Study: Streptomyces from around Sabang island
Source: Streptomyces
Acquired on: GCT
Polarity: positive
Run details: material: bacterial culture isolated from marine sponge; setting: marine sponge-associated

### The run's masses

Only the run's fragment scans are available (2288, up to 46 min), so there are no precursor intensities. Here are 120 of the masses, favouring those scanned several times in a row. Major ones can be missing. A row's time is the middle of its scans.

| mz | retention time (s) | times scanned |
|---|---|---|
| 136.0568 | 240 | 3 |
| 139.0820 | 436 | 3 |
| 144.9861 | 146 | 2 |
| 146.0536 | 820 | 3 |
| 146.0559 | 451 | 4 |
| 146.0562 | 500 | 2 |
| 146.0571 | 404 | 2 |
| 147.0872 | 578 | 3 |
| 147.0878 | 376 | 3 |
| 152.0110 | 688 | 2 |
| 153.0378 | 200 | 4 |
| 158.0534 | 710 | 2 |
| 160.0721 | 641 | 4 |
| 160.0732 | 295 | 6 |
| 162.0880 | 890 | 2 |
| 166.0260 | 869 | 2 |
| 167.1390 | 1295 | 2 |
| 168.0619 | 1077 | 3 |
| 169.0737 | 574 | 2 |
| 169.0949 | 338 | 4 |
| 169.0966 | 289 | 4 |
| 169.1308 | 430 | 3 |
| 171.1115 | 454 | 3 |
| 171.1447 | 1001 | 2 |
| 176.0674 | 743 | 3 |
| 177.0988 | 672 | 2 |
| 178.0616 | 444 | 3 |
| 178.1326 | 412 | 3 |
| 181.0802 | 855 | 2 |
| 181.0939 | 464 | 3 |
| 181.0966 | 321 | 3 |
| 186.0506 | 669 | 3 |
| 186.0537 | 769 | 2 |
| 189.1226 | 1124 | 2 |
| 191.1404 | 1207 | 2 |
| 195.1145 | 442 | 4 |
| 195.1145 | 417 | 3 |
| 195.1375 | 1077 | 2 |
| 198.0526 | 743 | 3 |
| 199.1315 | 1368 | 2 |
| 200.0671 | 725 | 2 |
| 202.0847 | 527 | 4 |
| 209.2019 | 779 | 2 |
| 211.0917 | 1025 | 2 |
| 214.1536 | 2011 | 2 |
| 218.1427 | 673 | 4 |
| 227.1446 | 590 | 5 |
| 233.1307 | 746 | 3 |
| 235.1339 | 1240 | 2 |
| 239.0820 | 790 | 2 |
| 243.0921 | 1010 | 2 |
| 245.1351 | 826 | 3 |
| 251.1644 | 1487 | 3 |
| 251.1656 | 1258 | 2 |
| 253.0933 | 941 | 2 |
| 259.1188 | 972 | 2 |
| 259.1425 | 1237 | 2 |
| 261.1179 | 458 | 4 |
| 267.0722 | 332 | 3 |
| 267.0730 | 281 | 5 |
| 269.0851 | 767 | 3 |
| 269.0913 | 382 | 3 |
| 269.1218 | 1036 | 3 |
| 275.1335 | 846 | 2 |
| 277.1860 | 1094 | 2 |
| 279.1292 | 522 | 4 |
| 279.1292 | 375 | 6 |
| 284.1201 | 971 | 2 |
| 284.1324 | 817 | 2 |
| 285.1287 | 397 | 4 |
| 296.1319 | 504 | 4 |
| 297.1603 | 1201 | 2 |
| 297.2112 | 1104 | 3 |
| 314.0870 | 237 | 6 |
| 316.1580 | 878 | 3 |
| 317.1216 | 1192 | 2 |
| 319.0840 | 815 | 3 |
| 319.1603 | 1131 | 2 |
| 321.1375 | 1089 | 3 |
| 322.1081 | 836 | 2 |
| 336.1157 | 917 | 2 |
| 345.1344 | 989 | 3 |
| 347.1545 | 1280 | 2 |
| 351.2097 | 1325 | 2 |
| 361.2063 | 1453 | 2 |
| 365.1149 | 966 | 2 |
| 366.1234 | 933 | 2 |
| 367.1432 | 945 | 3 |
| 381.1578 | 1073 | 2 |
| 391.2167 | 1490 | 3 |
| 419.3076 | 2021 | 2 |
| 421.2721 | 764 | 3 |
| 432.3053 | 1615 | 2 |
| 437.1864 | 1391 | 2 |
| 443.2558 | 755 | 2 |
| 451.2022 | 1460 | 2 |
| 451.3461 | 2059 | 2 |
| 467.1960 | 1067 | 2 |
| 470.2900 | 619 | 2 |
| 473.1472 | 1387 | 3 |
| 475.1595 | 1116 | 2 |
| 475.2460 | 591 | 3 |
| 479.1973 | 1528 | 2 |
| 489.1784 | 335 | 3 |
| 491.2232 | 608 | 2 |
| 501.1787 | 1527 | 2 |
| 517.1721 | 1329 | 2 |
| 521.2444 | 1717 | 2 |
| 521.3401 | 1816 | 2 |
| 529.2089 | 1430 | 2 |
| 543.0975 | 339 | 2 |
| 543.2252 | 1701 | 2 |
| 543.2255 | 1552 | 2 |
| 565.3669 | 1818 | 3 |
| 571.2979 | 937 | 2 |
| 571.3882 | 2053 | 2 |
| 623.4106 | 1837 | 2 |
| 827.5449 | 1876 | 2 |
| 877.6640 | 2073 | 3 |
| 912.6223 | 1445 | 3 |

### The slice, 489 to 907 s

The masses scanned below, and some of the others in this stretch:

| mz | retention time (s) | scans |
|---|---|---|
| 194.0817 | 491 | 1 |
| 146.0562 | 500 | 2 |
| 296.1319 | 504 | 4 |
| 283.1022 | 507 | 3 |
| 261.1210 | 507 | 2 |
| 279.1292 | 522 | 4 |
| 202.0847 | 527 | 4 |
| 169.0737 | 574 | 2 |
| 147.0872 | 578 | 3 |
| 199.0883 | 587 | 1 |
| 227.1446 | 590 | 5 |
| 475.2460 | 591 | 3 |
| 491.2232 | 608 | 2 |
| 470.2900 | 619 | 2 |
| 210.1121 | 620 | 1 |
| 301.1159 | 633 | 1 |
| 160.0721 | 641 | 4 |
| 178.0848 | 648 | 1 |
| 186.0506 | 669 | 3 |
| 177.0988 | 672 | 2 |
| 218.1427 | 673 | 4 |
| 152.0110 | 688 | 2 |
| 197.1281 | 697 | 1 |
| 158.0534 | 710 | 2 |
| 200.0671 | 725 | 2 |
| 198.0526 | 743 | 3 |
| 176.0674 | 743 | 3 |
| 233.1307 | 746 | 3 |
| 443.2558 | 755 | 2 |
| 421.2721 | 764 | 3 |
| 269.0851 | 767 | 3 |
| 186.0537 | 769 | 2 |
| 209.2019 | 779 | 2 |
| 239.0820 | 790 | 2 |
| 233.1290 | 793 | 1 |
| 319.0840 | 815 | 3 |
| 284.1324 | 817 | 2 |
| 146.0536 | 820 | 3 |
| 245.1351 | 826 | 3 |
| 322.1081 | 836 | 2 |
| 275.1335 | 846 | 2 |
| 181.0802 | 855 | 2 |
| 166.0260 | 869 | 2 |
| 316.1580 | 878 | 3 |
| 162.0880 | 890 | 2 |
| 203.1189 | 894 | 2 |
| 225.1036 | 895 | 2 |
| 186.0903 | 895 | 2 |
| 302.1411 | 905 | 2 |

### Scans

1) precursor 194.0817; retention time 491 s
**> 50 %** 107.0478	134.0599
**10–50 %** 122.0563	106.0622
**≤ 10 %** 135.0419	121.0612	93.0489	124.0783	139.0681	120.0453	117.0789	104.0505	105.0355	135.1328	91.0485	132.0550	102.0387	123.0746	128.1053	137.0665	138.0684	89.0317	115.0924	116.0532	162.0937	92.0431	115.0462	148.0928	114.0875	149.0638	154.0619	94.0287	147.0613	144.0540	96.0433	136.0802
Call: Likely formula C10H11NO3 ([M+H]+, ion C10H12NO3+).
Fragment ions: m/z 104.0505 C7H6N+ (C3H6O3 lost); m/z 105.0355 C7H5O+ (C3H7NO2 lost); m/z 107.0478 C7H7O+ (C3H5NO2 lost); m/z 120.0453 C7H6NO+ (C3H6O2 lost); m/z 134.0599 C8H8NO+ (C2H4O2 lost)

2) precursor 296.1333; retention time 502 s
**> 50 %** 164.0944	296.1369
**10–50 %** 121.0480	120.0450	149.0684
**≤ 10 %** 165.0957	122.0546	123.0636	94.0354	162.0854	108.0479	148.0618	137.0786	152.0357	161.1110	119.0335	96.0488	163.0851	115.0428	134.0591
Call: Likely N6,N6-Dimethyladenosine, CN(C)c1ncnc2c1ncn2C1OC(CO)C(O)C1O (C12H17N5O4, [M+H]+). Class: Purine nucleosides.
Fragment ions: m/z 120.0450 C7H6NO+; m/z 164.0944 C7H10N5+ from *n1cnc2c(N(C)C)ncnc21; m/z 296.1369 C12H18N5O4+ precursor
Structure candidates for C12H17N5O4 [M+H]+, most likely first: N6,N6-Dimethyladenosine, CN(C)c1ncnc2c1ncn2C1OC(CO)C(O)C1O 75%; none of these 25%

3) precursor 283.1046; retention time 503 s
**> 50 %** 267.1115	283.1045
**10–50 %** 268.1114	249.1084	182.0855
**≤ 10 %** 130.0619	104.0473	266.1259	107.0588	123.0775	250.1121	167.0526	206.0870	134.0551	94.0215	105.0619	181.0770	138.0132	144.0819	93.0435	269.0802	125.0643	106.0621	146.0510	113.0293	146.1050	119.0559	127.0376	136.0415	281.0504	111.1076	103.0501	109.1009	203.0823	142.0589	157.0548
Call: Ion formula C14H16N2NaO3+; adduct and structure open. This ion alone may not settle the call.

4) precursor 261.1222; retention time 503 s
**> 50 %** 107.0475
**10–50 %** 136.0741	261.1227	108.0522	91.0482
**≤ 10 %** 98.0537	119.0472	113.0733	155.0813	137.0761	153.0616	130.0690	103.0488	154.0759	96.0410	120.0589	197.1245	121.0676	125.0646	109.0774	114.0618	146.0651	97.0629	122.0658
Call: cyclo(tyrosyl-prolyl), O=C1NC(Cc2ccc(O)cc2)C(=O)N2CCCC12 or a close isomer (C14H16N2O3, [M+H]+). Much of the strong signal is not assigned to this ion.

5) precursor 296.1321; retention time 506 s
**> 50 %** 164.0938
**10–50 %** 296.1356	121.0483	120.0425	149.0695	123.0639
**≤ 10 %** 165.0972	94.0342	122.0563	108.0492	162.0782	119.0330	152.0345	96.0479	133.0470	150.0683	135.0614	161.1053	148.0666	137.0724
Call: [M+H]+ of C12H17N5O4; best candidate, uncertain: N6,N6-Dimethyladenosine, CN(C)c1ncnc2c1ncn2C1OC(CO)C(O)C1O.
Fragment ions: m/z 164.0938 C7H10N5+; m/z 296.1356 C12H18N5O4+ precursor
Structure candidates for C12H17N5O4 [M+H]+, most likely first: N6,N6-Dimethyladenosine, CN(C)c1ncnc2c1ncn2C1OC(CO)C(O)C1O 52%; none of these 48%

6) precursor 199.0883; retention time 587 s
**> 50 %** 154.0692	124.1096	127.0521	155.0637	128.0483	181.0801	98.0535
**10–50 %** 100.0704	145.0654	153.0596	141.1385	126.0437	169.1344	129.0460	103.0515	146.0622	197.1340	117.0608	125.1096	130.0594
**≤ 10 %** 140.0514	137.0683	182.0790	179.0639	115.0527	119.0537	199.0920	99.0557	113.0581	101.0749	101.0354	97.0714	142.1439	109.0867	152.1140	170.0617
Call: Tentative composition C12H11N2O+. This spectrum alone may not be enough to confirm it. Much of the strong signal is not assigned to this ion.

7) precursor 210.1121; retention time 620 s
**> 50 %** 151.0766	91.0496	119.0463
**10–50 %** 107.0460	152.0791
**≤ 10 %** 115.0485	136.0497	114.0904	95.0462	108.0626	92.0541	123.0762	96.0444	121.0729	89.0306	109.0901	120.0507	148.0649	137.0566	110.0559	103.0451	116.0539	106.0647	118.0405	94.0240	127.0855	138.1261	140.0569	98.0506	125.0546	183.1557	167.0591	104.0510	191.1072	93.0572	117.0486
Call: Ion formula C11H16NO3+; adduct and structure open. Much of the strong signal is not assigned to this ion.

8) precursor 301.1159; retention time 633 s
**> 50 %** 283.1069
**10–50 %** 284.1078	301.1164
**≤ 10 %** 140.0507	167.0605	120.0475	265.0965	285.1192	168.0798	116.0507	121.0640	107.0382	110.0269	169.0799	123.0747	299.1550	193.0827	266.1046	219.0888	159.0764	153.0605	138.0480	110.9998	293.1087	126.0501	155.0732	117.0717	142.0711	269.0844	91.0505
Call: [M+H]+ of C16H16N2O4; best candidate, uncertain: 3,4,5-trihydroxy-1-(9H-pyrido[3,4-b]indol-1-yl)pentan-1-one, O=C(CC(O)C(O)CO)c1nccc2c1[nH]c1ccccc12. Class: Harmala alkaloids.
Fragment ions: m/z 140.0507 C10H6N+; m/z 167.0605 C11H7N2+; m/z 283.1069 C16H15N2O3+ (H2O lost); m/z 301.1164 C16H17N2O4+ precursor
Structure candidates for C16H16N2O4 [M+H]+, most likely first: 3,4,5-trihydroxy-1-(9H-pyrido[3,4-b]indol-1-yl)pentan-1-one, O=C(CC(O)C(O)CO)c1nccc2c1[nH]c1ccccc12 51%; none of these 49%

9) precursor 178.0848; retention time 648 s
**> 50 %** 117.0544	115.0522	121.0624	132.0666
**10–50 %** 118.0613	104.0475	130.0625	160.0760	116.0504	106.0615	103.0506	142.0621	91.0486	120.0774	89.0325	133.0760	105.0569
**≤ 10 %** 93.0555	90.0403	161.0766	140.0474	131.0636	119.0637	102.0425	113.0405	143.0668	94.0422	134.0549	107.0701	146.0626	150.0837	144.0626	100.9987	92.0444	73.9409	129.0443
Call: Likely formula C10H11NO2 ([M+H]+, ion C10H12NO2+). Much of the strong signal is not assigned to this ion.

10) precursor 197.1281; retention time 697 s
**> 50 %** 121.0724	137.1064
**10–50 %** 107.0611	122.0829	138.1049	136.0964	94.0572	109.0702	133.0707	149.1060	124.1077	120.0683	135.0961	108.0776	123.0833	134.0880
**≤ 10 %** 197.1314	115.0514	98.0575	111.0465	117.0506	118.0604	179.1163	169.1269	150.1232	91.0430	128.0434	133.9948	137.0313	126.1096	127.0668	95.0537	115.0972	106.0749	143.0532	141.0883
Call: Tentative composition C10H17N2O2+. Much of the strong signal is not assigned to this ion.

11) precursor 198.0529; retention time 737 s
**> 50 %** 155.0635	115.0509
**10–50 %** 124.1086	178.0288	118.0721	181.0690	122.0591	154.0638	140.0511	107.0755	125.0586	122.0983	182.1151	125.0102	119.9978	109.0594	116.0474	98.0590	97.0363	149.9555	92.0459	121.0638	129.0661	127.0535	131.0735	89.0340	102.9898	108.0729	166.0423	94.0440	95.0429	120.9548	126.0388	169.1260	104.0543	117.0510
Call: Ion formula C10H9NNaO2+; adduct and structure open. This ion alone may not settle the call. Much of the strong signal is not assigned to this ion.

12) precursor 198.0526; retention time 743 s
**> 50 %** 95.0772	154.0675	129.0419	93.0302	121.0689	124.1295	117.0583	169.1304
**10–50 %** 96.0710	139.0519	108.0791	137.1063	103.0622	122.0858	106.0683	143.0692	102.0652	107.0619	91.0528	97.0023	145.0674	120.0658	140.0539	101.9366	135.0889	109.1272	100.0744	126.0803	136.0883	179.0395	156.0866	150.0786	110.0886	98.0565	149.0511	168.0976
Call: Ion formula C10H9NNaO2+; adduct and structure open. This ion alone may not settle the call. Much of the strong signal is not assigned to this ion.

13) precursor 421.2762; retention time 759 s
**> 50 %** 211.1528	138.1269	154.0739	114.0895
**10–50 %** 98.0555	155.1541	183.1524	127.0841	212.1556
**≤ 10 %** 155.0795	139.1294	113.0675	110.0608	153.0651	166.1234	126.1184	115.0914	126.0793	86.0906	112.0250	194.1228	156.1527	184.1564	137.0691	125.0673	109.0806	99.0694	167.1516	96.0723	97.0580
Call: Tentative composition C22H37N4O4+.
Fragment ions: m/z 110.0608 C6H8NO+; m/z 138.1269 C9H16N+; m/z 155.1541 C9H19N2+

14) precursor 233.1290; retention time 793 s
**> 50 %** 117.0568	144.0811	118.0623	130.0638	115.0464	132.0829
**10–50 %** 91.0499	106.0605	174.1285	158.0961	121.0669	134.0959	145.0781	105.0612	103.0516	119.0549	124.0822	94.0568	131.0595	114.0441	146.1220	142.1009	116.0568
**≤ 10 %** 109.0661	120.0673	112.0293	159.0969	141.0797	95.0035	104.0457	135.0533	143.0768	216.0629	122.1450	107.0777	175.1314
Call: Tentative composition C13H17N2O2+.
Fragment ions: m/z 91.0499 C2H7N2O2+; m/z 103.0516 C3H7N2O2+; m/z 109.0661 C7H9O+; m/z 121.0669 C8H9O+; m/z 130.0638 C9H8N+; m/z 131.0595 C8H7N2+; m/z 132.0829 C9H10N+; m/z 134.0959 C9H12N+ (C4H5NO2 lost); m/z 144.0811 C10H10N+ (C3H7NO2 lost); m/z 145.0781 C9H9N2+ (C4H8O2 lost); m/z 158.0961 C11H12N+ (C2H5NO2 lost); m/z 174.1285 C12H16N+ (CHNO2 lost)

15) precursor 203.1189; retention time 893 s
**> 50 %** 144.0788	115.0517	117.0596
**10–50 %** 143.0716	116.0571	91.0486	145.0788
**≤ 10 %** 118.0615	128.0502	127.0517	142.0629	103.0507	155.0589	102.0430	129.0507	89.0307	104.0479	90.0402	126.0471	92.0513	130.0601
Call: Likely formula C12H14N2O ([M+H]+, ion C12H15N2O+). Much of the strong signal is not assigned to this ion.

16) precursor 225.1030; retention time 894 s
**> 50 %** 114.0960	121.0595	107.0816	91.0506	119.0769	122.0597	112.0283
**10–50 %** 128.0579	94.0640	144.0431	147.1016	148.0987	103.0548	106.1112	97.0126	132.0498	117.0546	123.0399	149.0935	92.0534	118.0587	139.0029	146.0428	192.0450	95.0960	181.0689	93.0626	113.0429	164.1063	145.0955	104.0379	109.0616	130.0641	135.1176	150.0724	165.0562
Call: Tentative composition C12H14N2NaO+. This ion alone may not settle the call. Much of the strong signal is not assigned to this ion.

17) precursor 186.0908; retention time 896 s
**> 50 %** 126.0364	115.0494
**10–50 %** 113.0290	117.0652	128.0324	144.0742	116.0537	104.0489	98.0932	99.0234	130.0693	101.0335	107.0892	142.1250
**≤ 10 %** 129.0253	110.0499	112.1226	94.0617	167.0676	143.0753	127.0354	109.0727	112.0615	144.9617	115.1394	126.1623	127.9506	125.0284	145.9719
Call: Tentative composition C12H12NO+. This ion alone may not settle the call. Much of the strong signal is not assigned to this ion.

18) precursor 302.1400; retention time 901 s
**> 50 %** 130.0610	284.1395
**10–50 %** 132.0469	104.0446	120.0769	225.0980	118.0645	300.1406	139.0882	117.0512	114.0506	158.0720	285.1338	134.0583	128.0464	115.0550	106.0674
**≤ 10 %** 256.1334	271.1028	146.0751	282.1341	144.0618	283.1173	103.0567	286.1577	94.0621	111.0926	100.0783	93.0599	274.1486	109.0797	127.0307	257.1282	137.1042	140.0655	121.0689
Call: Tentative composition C17H20NO4+.

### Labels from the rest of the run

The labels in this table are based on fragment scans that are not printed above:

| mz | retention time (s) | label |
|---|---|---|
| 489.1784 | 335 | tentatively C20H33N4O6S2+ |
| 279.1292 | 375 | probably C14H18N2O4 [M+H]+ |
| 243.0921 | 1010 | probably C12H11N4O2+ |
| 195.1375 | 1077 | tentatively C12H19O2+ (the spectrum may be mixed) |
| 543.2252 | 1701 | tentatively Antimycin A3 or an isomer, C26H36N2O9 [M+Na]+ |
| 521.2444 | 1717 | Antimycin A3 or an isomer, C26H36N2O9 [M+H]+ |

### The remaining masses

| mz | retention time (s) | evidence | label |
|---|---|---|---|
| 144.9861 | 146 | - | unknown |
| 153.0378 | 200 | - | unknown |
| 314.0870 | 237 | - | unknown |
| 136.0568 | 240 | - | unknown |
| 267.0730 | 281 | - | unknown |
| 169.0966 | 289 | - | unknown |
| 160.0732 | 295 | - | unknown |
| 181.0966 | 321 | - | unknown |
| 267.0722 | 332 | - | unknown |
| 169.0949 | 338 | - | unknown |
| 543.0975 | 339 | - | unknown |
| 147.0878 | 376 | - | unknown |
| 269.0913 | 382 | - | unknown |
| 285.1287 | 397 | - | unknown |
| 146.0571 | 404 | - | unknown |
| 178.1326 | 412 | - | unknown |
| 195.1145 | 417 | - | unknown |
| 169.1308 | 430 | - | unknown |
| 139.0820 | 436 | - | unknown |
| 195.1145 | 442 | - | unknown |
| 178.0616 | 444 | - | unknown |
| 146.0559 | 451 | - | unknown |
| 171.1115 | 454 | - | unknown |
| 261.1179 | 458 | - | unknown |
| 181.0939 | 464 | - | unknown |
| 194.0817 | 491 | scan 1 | probably C10H11NO3 [M+H]+ |
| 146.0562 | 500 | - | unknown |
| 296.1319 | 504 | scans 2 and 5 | likely N6,N6-Dimethyladenosine, C12H17N5O4 [M+H]+ |
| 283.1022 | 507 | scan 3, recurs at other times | probably C14H16N2NaO3+ (perhaps background, or a peak's tail) |
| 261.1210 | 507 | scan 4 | likely cyclo(tyrosyl-prolyl) or an isomer, C14H16N2O3 [M+H]+ (the spectrum may be mixed) |
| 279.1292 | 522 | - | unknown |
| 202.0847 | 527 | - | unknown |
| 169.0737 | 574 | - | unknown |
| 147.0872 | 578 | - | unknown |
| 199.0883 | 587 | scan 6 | tentatively C12H11N2O+ (the spectrum may be mixed) |
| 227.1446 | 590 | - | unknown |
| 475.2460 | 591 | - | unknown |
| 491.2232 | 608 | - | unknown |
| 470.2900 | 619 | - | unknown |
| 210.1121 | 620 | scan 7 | probably C11H16NO3+ (the spectrum may be mixed) |
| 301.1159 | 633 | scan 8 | tentatively 3,4,5-trihydroxy-1-(9H-pyrido[3,4-b]indol-1-yl)pentan-1-one, C16H16N2O4 [M+H]+ |
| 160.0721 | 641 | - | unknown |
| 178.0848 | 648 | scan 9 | probably C10H11NO2 [M+H]+ (the spectrum may be mixed) |
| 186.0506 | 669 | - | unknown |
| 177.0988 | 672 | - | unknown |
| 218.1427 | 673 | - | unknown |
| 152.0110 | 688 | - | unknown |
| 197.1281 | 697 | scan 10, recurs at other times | tentatively C10H17N2O2+ (the spectrum may be mixed) (perhaps background, or a peak's tail) |
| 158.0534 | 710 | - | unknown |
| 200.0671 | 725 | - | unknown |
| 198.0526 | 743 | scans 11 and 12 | probably C10H9NNaO2+ (the spectrum may be mixed) |
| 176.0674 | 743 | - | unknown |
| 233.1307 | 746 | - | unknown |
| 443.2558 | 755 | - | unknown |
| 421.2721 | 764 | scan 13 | tentatively C22H37N4O4+ |
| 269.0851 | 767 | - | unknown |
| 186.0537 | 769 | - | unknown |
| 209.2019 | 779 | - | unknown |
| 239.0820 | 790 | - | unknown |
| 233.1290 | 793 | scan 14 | tentatively C13H17N2O2+ |
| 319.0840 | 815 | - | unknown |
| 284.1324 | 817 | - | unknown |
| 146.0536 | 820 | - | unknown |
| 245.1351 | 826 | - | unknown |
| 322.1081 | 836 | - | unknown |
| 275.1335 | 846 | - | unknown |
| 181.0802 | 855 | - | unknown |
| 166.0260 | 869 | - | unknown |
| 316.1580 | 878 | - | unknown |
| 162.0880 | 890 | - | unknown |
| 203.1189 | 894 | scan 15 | probably C12H14N2O [M+H]+ (the spectrum may be mixed) |
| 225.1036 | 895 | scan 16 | tentatively C12H14N2NaO+ (the spectrum may be mixed) |
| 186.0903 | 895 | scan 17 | tentatively C12H12NO+ (the spectrum may be mixed) |
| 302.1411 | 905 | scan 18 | tentatively C17H20NO4+ |
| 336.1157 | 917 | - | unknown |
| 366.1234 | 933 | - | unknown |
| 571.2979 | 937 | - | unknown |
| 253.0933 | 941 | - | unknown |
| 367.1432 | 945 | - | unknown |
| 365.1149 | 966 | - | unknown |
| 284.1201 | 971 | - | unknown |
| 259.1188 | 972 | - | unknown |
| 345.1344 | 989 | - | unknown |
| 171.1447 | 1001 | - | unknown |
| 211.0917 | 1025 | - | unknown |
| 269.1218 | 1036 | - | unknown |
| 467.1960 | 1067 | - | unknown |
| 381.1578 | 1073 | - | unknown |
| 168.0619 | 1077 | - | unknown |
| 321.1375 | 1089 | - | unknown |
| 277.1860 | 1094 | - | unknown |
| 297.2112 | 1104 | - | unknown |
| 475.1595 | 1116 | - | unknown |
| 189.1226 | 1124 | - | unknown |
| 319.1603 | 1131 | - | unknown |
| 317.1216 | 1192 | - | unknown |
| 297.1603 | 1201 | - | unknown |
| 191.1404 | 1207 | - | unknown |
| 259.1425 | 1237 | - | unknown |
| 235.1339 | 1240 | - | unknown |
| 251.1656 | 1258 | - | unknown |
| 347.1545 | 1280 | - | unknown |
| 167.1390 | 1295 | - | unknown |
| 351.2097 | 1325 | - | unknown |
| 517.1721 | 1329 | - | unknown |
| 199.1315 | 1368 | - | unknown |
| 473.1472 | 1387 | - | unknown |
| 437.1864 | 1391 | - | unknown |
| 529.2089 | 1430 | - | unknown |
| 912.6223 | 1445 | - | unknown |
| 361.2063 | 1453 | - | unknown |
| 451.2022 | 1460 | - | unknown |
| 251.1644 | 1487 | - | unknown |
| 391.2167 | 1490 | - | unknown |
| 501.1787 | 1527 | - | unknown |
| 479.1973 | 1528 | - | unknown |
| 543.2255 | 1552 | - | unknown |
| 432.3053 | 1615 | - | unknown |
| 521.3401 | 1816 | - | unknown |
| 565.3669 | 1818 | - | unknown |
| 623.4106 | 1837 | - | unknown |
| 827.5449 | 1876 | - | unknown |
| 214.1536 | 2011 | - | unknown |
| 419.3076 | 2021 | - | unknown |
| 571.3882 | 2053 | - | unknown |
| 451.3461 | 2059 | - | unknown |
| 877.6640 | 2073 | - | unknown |